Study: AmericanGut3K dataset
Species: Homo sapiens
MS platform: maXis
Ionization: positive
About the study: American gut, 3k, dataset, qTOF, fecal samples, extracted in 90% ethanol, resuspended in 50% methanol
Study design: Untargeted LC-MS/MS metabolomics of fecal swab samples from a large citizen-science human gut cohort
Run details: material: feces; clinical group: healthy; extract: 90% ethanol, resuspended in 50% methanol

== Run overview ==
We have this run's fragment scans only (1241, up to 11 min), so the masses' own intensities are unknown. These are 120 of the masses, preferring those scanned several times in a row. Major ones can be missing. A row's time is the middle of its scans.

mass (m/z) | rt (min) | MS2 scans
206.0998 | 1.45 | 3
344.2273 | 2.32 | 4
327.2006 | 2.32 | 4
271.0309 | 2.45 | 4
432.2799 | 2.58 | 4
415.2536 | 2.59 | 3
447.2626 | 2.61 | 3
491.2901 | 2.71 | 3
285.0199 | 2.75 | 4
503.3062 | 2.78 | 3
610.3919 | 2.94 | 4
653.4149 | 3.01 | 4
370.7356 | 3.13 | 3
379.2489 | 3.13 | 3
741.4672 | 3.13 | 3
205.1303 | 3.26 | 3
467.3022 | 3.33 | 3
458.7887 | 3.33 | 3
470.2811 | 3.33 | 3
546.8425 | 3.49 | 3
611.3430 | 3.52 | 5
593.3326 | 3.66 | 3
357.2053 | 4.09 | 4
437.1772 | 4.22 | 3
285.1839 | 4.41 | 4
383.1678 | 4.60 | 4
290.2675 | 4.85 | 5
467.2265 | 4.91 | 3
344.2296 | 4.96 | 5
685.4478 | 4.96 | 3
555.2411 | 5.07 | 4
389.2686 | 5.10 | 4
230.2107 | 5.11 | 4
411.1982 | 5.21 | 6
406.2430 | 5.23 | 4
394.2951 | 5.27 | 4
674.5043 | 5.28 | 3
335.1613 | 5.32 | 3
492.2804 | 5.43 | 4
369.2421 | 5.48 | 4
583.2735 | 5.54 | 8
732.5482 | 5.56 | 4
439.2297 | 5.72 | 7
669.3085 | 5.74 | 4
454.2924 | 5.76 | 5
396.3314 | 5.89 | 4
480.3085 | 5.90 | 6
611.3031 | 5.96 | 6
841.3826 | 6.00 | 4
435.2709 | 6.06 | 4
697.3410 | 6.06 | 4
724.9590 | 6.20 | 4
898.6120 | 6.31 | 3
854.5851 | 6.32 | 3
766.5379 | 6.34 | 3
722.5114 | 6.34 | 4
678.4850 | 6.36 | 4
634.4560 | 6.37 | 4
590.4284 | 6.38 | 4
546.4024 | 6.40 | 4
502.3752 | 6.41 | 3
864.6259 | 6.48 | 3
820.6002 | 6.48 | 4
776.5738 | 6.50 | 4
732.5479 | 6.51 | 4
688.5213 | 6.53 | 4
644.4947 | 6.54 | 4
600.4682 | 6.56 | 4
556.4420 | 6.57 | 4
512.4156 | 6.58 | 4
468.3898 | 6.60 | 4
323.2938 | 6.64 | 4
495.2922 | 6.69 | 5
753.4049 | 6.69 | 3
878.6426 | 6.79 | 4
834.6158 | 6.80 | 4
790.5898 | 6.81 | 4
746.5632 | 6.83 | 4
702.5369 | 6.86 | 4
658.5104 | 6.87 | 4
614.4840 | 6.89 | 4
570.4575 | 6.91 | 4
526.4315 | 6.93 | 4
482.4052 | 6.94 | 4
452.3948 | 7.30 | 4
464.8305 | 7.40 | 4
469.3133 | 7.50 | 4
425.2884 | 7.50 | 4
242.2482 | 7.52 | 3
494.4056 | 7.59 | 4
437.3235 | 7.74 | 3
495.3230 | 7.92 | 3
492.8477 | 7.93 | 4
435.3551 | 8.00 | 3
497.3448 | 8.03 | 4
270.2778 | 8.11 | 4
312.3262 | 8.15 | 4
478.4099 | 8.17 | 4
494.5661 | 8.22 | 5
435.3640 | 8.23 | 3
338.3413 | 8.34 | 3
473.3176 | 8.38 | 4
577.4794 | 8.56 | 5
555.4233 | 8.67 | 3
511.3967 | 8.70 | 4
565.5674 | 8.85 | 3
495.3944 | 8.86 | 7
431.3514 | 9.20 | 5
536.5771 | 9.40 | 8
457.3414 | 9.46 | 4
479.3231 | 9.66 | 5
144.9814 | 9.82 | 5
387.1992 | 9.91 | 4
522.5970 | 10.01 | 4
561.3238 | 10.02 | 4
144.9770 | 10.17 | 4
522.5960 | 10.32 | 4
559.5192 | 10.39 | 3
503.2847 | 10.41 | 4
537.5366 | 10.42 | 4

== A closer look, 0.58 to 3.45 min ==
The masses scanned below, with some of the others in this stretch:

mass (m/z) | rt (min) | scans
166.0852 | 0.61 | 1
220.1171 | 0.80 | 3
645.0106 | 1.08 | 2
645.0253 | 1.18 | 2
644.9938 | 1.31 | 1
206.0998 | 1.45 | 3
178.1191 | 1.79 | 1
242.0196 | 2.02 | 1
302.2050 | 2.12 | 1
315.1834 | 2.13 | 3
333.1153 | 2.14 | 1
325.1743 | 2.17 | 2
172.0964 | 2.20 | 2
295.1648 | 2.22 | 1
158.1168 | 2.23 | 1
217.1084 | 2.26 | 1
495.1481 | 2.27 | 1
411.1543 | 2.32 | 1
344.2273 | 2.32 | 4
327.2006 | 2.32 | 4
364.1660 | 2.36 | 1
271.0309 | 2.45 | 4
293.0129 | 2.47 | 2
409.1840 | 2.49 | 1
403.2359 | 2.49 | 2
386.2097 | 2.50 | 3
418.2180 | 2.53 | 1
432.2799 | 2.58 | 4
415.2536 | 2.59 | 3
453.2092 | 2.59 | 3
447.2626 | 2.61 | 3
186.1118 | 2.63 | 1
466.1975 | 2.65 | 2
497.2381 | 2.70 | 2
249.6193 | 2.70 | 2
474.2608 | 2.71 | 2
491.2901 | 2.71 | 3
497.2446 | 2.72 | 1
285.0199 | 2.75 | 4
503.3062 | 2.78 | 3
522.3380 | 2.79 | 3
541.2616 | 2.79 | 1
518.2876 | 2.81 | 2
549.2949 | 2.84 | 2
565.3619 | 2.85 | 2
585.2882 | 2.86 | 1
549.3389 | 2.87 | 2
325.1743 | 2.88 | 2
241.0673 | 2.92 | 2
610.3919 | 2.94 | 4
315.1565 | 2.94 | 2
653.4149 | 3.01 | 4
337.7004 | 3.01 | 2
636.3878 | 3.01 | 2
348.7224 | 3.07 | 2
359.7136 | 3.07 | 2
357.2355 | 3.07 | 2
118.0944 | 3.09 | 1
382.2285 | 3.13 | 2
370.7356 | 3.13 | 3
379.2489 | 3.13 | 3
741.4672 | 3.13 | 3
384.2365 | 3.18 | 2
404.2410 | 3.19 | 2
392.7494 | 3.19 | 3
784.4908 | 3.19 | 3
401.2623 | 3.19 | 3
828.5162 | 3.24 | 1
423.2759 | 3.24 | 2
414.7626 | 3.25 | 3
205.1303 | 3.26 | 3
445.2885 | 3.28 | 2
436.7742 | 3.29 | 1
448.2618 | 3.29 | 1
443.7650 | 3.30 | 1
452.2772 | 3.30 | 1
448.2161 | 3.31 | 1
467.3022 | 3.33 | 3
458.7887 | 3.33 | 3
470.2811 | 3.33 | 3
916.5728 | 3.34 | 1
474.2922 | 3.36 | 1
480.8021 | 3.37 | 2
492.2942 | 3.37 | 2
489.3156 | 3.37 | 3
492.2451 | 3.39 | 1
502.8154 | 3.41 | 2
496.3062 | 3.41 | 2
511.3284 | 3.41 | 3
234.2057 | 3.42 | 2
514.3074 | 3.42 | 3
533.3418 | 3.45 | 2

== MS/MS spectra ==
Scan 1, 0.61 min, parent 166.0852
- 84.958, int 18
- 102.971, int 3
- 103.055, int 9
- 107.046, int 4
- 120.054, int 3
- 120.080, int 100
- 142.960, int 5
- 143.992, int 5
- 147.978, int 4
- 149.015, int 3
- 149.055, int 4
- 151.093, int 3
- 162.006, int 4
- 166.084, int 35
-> Ion formula probably C9H12NO2+. A better scan would help confirm this.
Chance of each structure: 22% Cinnamic acid, O=C(O)C=Cc1ccccc1 as [M+NH4]+ | 10% Phenylalanine, NC(Cc1ccccc1)C(=O)O as [M+H]+ | 68% something else
Annotated peaks: 103.055 C8H7+ (loss of CH5NO2) | 120.080 C8H10N+ (loss of CH2O2) | 166.084 precursor

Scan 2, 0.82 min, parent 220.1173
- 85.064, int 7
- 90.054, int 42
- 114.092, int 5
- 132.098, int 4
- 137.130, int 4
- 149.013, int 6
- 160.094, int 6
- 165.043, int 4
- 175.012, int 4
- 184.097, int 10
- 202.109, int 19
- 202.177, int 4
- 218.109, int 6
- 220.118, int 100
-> C9H18NO5+; most likely C9H17NO5 as [M+H]+. No structure assigned.
Chance of each structure for C9H17NO5 [M+H]+: 44% pantothenic acid, CC(C)(CO)C(O)C(=O)NCCC(=O)O | 56% something else
Annotated peaks: 85.064 C5H9O+ | 90.054 C3H8NO2+ | 114.092 C6H12NO+ | 184.097 C9H14NO3+ (loss of 2 H2O) | 220.118 precursor

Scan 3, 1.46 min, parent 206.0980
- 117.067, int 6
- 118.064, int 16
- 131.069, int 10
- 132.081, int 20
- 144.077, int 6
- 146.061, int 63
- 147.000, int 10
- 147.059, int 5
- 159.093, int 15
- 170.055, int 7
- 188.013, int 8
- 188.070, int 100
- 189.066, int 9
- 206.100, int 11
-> Fragments with one fitting formula: 118.064 C8H8N+. No formula scored well. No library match.

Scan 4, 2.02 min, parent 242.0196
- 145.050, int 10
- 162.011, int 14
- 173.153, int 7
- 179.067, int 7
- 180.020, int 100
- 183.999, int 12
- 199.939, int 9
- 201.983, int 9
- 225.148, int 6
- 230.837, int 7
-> Ion formula probably C10H9ClNO4+. A better scan would help confirm this.
Chance of each structure for C10H8ClNO4 [M+H]+: 10% 2-(5-chloro-3-hydroxy-2-oxo-1H-indol-3-yl)acetic acid, O=C(O)CC1(O)C(=O)Nc2ccc(Cl)cc21 | 6% 2-(7-chloro-3-hydroxy-2-oxo-1H-indol-3-yl)acetic acid, O=C(O)CC1(O)C(=O)Nc2c(Cl)cccc21 | 3% 2-(6-chloro-3-hydroxy-2-oxo-1H-indol-3-yl)acetic acid, O=C(O)CC1(O)C(=O)Nc2cc(Cl)ccc21 | 81% something else
Annotated peaks: 162.011 C9H5ClN+ (loss of CH4O4) | 180.020 C9H7ClNO+ (loss of CH2O3)

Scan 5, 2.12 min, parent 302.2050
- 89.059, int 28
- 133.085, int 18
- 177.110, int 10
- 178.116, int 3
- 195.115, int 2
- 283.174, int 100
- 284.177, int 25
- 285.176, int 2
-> Likely magnesium adduct ion: MgC16H31O2Na+.

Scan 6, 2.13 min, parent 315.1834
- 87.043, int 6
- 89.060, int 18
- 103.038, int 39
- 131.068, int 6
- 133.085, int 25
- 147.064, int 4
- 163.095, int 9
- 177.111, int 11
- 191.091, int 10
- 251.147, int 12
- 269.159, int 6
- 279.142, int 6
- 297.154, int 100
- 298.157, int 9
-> Likely magnesium adduct ion: MgC15H31O3S+.

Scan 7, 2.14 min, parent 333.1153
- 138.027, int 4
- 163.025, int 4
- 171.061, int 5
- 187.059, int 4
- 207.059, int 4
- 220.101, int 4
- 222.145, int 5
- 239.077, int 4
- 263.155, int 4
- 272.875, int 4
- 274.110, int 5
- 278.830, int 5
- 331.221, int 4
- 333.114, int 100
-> Ion formula probably C12H22NaO9+. A better scan would help confirm this.

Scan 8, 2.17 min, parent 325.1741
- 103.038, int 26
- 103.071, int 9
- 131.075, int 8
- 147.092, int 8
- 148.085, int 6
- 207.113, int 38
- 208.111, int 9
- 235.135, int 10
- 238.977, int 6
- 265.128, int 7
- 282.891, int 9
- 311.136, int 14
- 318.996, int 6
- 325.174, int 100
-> Ion formula probably C16H25N2O5+. A better scan would help confirm this.

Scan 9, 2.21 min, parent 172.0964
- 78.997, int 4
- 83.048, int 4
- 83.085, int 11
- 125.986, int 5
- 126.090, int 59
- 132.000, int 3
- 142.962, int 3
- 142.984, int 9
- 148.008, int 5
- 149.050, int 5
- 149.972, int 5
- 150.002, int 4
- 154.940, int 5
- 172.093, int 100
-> Precursor loses CH2O2 to 126.090. Fragments with one fitting formula: 83.085 C6H11+. No formula scored well. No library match.

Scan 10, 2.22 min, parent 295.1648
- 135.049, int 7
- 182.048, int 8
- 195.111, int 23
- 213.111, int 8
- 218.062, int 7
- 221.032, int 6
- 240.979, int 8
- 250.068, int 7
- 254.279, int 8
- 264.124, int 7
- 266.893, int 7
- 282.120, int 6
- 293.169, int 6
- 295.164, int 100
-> Ion formula probably C15H23N2O4+. A better scan would help confirm this.

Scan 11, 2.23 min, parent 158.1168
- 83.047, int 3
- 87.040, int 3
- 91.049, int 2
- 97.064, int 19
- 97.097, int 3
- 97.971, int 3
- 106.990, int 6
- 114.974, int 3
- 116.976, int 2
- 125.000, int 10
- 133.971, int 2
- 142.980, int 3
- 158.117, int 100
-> Ion formula C8H16NO2+; adduct and structure open. A better scan would help confirm this.

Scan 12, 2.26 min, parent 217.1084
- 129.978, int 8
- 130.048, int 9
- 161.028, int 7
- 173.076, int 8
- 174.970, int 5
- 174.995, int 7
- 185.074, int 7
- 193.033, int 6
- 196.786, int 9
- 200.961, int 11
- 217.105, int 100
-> Ion formula probably C10H17O5+. A better scan would help confirm this.

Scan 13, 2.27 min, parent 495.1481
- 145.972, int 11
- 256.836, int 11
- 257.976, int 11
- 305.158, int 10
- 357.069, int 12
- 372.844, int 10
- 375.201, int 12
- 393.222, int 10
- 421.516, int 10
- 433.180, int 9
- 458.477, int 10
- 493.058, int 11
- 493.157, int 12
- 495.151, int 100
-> Ion formula probably C19H28KN4O9+. This ion alone may not settle the call.

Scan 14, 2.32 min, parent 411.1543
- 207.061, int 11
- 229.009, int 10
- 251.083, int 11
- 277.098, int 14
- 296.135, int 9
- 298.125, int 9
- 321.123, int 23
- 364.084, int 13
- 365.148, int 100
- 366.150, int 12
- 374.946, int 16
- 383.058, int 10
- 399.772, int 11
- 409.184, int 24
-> C22H23N2O6+; most likely C22H22N2O6 as [M+H]+. No structure assigned. A better scan would help confirm this.
Chance of each structure for C22H22N2O6 [M+H]+: 14% COc1cccc(C2NC(Cc3ccccc3)(C(=O)O)C3C(=O)N(C)C(=O)C23)c1O | 13% CCC1(C(=O)O)NC(c2cccc(OC)c2O)C2C(=O)N(c3ccccc3)C(=O)C21 | 3% COc1cccc(C2NC(C)(C(=O)O)C3C(=O)N(Cc4ccccc4)C(=O)C23)c1O | 3% COc1ccc(C2NC(C)(C(=O)O)C3C(=O)N(Cc4ccccc4)C(=O)C23)c(O)c1 | 67% something else
Annotated peaks: 207.061 C6H11N2O6+ | 321.123 C19H17N2O3+ (loss of C3H6O3) | 365.148 C21H21N2O4+ (loss of CH2O2)

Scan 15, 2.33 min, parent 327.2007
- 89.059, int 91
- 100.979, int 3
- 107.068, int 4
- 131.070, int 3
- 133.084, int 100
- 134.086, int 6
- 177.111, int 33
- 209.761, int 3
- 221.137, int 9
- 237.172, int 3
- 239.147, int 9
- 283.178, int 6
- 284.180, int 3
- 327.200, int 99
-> Ion formula C14H31O8+; adduct and structure open. A better scan would help confirm this.
Annotated peaks: 89.059 C4H9O2+ | 177.111 C8H17O4+ | 221.137 C10H21O5+ | 327.200 precursor

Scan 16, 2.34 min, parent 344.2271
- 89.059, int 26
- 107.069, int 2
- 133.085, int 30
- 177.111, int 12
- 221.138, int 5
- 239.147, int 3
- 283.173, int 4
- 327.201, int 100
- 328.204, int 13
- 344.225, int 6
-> Best structure, with high confidence: heptaethylene glycol, OCCOCCOCCOCCOCCOCCOCCO (C14H30O8, [M+NH4]+).
Chance of each structure for C14H30O8 [M+NH4]+: 97% heptaethylene glycol, OCCOCCOCCOCCOCCOCCOCCO | 3% something else
Annotated peaks: 89.059 C4H9O2+ (*CCOCCO) | 133.085 C6H13O3+ (*CCOCCOCCO) | 177.111 C8H17O4+ (*CCOCCOCCOCCO) | 327.201 C14H31O8+ (loss of NH3) | 344.225 precursor

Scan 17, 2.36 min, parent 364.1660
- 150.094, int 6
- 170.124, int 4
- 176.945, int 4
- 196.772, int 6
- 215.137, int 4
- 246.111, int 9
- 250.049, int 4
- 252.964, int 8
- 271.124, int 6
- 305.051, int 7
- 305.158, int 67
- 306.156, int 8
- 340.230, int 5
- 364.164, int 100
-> Ion formula C21H22N3O3+; adduct and structure open. A better scan would help confirm this.

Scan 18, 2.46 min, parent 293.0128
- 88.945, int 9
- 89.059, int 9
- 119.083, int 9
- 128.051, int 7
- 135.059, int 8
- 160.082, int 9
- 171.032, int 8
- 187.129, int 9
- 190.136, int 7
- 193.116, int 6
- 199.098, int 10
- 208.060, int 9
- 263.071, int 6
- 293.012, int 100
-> Ion formula probably C9H10N4NaO2S2+. This ion alone may not settle the call.

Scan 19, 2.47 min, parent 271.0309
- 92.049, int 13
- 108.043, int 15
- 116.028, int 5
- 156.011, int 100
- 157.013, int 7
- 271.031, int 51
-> [M+H]+ of sulfamethizole (C9H10N4O2S2); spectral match. Cc1nnc(NS(=O)(=O)c2ccc(N)cc2)s1.
Annotated peaks: 92.049 C6H6N+ (*c1ccc(N)cc1) | 108.043 C6H6NO+ | 116.028 C3H6N3S+ | 156.011 C6H6NO2S+ (*S(=O)(=O)c1ccc(N)cc1) | 271.031 precursor

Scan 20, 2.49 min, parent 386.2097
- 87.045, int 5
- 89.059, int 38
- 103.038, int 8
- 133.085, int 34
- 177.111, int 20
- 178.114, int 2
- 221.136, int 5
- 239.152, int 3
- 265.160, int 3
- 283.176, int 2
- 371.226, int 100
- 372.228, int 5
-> Likely magnesium adduct ion: MgC13H34N2O9+. A better scan would help confirm this.

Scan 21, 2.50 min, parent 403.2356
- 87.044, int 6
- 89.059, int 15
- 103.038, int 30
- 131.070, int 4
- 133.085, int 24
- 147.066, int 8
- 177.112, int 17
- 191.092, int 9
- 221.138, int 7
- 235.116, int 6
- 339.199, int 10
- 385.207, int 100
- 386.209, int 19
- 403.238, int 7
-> Likely magnesium adduct ion: MgC14H36N4O6Na+.

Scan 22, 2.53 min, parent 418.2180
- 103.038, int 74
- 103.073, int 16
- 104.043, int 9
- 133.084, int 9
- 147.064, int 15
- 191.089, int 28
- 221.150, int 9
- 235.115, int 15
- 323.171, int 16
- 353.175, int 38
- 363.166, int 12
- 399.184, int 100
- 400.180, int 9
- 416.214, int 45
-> Fragments with one fitting formula: 103.038 C4H7O3+. No formula scored well. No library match.

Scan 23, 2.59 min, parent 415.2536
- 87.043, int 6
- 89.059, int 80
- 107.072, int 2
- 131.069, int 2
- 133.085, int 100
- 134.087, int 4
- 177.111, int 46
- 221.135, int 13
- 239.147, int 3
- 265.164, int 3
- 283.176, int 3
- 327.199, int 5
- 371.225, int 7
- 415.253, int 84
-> Neutral formula C18H38O10 ([M+H]+); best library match Nonaethylene glycol, SMILES OCCOCCOCCOCCOCCOCCOCCOCCOCCO.
Annotated peaks: 89.059 C4H9O2+ (*CCOCCO) | 133.085 C6H13O3+ (*CCOCCOCCO) | 177.111 C8H17O4+ (*CCOCCOCCOCCO) | 239.147 C10H23O6+ (*OCCOCCOCCOCCOCCO) | 265.164 C12H25O6+ (*CCOCCOCCOCCOCCOCCO) | 283.176 C12H27O7+ (*OCCOCCOCCOCCOCCOCCO) | 327.199 C14H31O8+ (*OCCOCCOCCOCCOCCOCCOCCO) | 371.225 C16H35O9+ (loss of C2H4O) | 415.253 precursor

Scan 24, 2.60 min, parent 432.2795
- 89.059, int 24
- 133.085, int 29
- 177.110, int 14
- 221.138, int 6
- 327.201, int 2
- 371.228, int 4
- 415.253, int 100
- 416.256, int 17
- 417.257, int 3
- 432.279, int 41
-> Elutes with scan 23, and the two masses fit one molecule, C18H38O10, as [M+H]+ there and [M+NH4]+ here. Likely Nonaethylene glycol, OCCOCCOCCOCCOCCOCCOCCOCCOCCO (C18H38O10, [M+NH4]+). Likely class: Organooxygen compounds.
Chance of each structure for C18H38O10 [M+NH4]+: 87% Nonaethylene glycol, OCCOCCOCCOCCOCCOCCOCCOCCOCCO | 13% something else
Annotated peaks: 89.059 C4H9O2+ (*CCOCCO) | 133.085 C6H13O3+ (*CCOCCOCCO) | 221.138 C10H21O5+ (*CCOCCOCCOCCOCCO) | 415.253 C18H39O10+ (loss of NH3) | 432.279 precursor

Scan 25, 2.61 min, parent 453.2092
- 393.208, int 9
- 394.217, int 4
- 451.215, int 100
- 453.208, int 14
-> Elutes with scan 23, and together they fit one molecule, C18H38O10, as [M+H]+ there and [M+K]+ here. The ion is then C18H38KO10+.

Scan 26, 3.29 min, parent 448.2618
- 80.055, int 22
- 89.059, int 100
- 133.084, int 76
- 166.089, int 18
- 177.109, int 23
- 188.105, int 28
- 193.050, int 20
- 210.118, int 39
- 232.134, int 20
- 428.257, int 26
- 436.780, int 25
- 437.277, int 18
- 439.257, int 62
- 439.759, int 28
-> Precursor loses HF to 428.257. Fragments with one fitting formula: 89.059 C4H9O2+. Commonly read as 89.059 (polyethylene glycol unit), though other structures fit. No formula scored well. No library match.

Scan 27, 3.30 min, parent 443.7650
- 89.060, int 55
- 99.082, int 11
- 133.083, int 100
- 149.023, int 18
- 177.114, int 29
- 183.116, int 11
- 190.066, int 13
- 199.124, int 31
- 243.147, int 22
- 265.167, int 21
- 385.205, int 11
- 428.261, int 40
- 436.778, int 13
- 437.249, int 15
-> Fragments with one fitting formula: 89.060 C4H9O2+. Commonly read as 89.060 (polyethylene glycol unit), though other structures fit. No formula scored well. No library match.

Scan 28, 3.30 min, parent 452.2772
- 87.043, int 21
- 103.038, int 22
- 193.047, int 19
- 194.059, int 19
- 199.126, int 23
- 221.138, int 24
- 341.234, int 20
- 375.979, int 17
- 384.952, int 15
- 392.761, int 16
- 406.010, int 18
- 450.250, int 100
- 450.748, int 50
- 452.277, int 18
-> Fragments with one fitting formula: 87.043 C4H7O2+. No formula scored well. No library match.

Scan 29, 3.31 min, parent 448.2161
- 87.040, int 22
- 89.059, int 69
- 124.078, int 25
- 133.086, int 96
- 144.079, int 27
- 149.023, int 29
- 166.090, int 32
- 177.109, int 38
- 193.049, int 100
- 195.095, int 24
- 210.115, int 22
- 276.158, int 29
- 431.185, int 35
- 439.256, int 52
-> Ion formula probably C20H34NO10+.

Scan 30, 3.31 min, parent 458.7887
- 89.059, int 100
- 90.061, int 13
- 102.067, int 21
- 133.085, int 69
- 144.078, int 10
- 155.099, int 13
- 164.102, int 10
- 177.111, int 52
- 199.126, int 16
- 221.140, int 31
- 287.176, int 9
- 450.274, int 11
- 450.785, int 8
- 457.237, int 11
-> Fragments with one fitting formula: 89.059 C4H9O2+. Commonly read as 89.059 (polyethylene glycol unit), though other structures fit. No formula scored well. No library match.

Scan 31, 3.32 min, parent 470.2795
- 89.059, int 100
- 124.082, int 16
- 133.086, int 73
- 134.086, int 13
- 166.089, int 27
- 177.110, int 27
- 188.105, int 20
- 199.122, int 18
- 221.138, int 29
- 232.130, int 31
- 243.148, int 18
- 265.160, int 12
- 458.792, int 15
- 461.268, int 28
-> Fragments with one fitting formula: 133.086 C6H13O3+, 89.059 C4H9O2+. Commonly read as 133.086 (polyethylene glycol unit), 89.059 (polyethylene glycol unit), though other structures fit. No formula scored well. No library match.

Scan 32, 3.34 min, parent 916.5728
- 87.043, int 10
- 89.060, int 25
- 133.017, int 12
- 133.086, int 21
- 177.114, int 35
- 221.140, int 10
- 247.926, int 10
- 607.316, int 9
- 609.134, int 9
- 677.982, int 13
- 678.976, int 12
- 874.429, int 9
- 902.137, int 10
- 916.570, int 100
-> Ion formula probably C40H86NO21+. A better scan would help confirm this.

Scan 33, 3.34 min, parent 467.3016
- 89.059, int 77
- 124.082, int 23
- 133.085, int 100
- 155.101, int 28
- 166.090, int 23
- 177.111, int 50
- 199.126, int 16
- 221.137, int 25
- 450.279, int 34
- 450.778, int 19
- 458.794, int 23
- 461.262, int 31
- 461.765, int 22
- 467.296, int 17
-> Ion formula probably C26H43O7+. A better scan would help confirm this.

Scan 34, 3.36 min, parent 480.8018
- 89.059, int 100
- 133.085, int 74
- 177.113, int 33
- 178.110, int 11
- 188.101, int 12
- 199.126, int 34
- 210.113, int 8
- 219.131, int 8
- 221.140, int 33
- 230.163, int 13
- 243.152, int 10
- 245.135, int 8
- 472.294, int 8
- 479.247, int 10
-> Fragments with one fitting formula: 89.059 C4H9O2+. Commonly read as 89.059 (polyethylene glycol unit), though other structures fit. No formula scored well. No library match.

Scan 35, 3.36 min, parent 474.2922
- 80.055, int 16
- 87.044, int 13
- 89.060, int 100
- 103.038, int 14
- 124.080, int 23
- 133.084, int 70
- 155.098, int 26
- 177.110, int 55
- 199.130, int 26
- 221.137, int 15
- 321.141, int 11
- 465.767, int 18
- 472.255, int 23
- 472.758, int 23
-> Ion formula probably C20H44NO11+. A better scan would help confirm this. Some main peaks are unassigned, so the spectrum may be mixed.

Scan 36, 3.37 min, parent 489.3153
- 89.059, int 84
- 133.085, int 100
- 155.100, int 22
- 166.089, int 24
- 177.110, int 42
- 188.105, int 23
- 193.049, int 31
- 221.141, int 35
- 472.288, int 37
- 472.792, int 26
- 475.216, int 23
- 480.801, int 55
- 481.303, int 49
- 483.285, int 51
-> Precursor loses NH3 to 472.288. Fragments with one fitting formula: 89.059 C4H9O2+. Commonly read as 89.059 (polyethylene glycol unit), though other structures fit. No formula scored well. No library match.

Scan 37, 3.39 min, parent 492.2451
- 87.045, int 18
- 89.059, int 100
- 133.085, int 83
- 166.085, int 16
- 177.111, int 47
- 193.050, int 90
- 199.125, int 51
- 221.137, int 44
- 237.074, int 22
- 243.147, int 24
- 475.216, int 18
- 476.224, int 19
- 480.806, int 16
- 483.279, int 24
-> Ion formula probably C22H38NO11+. This ion alone may not settle the call.
Annotated peaks: 89.059 C4H9O2+ | 133.085 C6H13O3+ | 166.085 C9H12NO2+ | 177.111 C8H17O4+ | 193.050 C10H9O4+ | 221.137 C10H21O5+ | 237.074 C12H13O5+ | 475.216 C22H35O11+ (loss of NH3) | 476.224 C22H36O11+•

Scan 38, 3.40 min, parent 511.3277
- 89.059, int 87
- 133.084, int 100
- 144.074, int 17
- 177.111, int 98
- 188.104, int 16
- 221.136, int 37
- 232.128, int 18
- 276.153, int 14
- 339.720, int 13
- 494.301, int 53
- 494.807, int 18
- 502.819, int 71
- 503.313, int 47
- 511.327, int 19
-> Ion formula probably C28H47O8+. A better scan would help confirm this. Some main peaks are unassigned, so the spectrum may be mixed.

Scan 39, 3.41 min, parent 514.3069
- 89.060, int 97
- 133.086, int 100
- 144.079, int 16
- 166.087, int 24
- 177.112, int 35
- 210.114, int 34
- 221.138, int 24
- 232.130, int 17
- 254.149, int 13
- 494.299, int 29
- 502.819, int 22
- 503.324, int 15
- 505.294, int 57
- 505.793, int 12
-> Precursor loses HF to 494.299. Fragments with one fitting formula: 133.086 C6H13O3+, 89.060 C4H9O2+. Commonly read as 133.086 (polyethylene glycol unit), 89.060 (polyethylene glycol unit), though other structures fit. No formula scored well. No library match.

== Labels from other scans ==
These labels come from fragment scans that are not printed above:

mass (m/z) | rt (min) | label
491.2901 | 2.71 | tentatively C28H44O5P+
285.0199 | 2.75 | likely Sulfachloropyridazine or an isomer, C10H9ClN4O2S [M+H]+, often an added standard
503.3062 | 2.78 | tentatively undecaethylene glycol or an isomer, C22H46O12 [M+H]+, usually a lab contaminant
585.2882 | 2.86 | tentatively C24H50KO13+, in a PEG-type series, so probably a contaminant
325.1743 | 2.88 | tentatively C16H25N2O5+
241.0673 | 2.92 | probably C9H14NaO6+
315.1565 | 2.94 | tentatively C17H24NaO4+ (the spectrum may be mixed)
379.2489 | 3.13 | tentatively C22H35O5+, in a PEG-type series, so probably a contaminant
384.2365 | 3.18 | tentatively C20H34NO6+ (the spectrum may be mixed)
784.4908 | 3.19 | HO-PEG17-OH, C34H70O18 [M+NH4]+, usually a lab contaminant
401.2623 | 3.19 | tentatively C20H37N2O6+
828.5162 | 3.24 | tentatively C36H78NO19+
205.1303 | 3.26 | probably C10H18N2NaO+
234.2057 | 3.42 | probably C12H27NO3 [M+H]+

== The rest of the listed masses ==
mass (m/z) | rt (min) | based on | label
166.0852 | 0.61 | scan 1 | tentatively C9H12NO2+
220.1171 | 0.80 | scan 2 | probably C9H17NO5 [M+H]+
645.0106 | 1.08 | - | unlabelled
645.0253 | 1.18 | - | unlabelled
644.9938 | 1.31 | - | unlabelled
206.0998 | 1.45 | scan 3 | unlabelled
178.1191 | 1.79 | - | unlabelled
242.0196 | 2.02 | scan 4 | tentatively C10H9ClNO4+
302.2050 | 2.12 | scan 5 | probably a magnesium adduct ion
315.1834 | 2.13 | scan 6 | probably a magnesium adduct ion
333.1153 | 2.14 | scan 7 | tentatively C12H22NaO9+
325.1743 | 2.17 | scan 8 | tentatively C16H25N2O5+
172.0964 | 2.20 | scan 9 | unlabelled
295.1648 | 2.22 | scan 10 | tentatively C15H23N2O4+
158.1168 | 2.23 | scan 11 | probably C8H16NO2+
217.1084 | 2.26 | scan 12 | tentatively C10H17O5+
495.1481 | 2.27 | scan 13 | tentatively C19H28KN4O9+
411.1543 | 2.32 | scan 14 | probably C22H22N2O6 [M+H]+
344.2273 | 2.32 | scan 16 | heptaethylene glycol, C14H30O8 [M+NH4]+, usually a lab contaminant
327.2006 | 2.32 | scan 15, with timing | probably [M+H]+ of the molecule that gives 344.2273 (heptaethylene glycol), usually a lab contaminant
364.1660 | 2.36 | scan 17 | probably C21H22N3O3+
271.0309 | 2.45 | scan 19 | putatively sulfamethizole, C9H10N4O2S2 [M+H]+, often an added standard
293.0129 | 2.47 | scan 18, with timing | probably [M+Na]+ of the molecule that gives 271.0309 (putatively sulfamethizole), often an added standard
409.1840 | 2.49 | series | probably an ethoxylated polymer, in a series 44.026 Da apart in neutral mass
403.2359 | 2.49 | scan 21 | probably a magnesium adduct ion
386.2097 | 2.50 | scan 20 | probably a magnesium adduct ion
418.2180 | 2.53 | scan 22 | unlabelled
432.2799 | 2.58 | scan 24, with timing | probably [M+NH4]+ of the molecule that gives 415.2536 (putatively Nonaethylene glycol), usually a lab contaminant
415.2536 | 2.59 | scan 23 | putatively Nonaethylene glycol, C18H38O10 [M+H]+, usually a lab contaminant
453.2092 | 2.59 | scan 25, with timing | probably [M+K]+ of the molecule that gives 415.2536 (putatively Nonaethylene glycol), usually a lab contaminant
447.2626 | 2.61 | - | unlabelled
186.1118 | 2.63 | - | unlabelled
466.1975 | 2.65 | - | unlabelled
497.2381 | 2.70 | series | probably an ethoxylated polymer, in a series 44.026 Da apart in neutral mass
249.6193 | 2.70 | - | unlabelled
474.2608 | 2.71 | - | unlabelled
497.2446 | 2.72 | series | probably an ethoxylated polymer, in a series 44.026 Da apart in neutral mass
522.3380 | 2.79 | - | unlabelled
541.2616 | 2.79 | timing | probably [M+K]+ of the molecule that gives 503.3062 (tentatively undecaethylene glycol or an isomer), usually a lab contaminant
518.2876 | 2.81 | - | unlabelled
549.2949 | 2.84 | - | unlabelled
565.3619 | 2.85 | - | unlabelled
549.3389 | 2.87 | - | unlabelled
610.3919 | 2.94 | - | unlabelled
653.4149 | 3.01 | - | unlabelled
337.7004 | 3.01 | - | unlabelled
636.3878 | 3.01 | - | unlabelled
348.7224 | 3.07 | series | probably an ethoxylated polymer, in a series 44.026 Da apart in neutral mass
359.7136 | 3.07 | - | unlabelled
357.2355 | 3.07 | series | probably an ethoxylated polymer, in a series 44.026 Da apart in neutral mass
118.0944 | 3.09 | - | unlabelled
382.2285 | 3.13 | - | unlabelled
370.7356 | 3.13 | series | probably an ethoxylated polymer, in a series 44.026 Da apart in neutral mass
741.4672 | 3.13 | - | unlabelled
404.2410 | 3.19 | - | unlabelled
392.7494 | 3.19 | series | probably an ethoxylated polymer, in a series 44.026 Da apart in neutral mass
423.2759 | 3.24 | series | probably an ethoxylated polymer, in a series 44.026 Da apart in neutral mass
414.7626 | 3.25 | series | probably an ethoxylated polymer, in a series 44.026 Da apart in neutral mass
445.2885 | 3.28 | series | probably an ethoxylated polymer, in a series 44.026 Da apart in neutral mass
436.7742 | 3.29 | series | probably an ethoxylated polymer, in a series 44.026 Da apart in neutral mass
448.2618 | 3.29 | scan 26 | unlabelled
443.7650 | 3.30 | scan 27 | unlabelled
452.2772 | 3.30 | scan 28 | unlabelled
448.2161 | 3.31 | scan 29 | tentatively C20H34NO10+
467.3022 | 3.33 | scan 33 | tentatively C26H43O7+, in a PEG-type series, so probably a contaminant
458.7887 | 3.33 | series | probably an ethoxylated polymer, in a series 44.026 Da apart in neutral mass
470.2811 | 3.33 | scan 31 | unlabelled
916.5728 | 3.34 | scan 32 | tentatively C40H86NO21+
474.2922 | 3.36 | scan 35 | tentatively C20H44NO11+ (the spectrum may be mixed)
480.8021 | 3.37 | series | probably an ethoxylated polymer, in a series 44.026 Da apart in neutral mass
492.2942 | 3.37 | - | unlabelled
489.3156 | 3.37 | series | probably an ethoxylated polymer, in a series 44.026 Da apart in neutral mass
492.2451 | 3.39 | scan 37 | tentatively C22H38NO11+
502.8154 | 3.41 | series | probably an ethoxylated polymer, in a series 44.026 Da apart in neutral mass
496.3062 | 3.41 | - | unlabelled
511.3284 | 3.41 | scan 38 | tentatively C28H47O8+ (the spectrum may be mixed), in a PEG-type series, so probably a contaminant
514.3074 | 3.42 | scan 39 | unlabelled
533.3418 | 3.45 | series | probably an ethoxylated polymer, in a series 44.026 Da apart in neutral mass

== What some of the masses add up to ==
- At 2.32 min, 2 masses probably come from one molecule, heptaethylene glycol (C14H30O8), usually a lab contaminant: 344.2273 [M+NH4]+ and 327.2006 [M+H]+.
- At 2.45 min, 2 masses probably come from one molecule, putatively sulfamethizole (C9H10N4O2S2), often an added standard: 271.0309 [M+H]+ and 293.0129 [M+Na]+.
- At 2.59 min, 3 masses probably come from one molecule, putatively Nonaethylene glycol (C18H38O10), usually a lab contaminant: 415.2536 [M+H]+, 432.2799 [M+NH4]+ and 453.2092 [M+K]+.
- At 2.78 min, 2 masses probably come from one molecule, tentatively undecaethylene glycol or an isomer (C22H46O12), usually a lab contaminant: 503.3062 [M+H]+ and 541.2616 [M+K]+.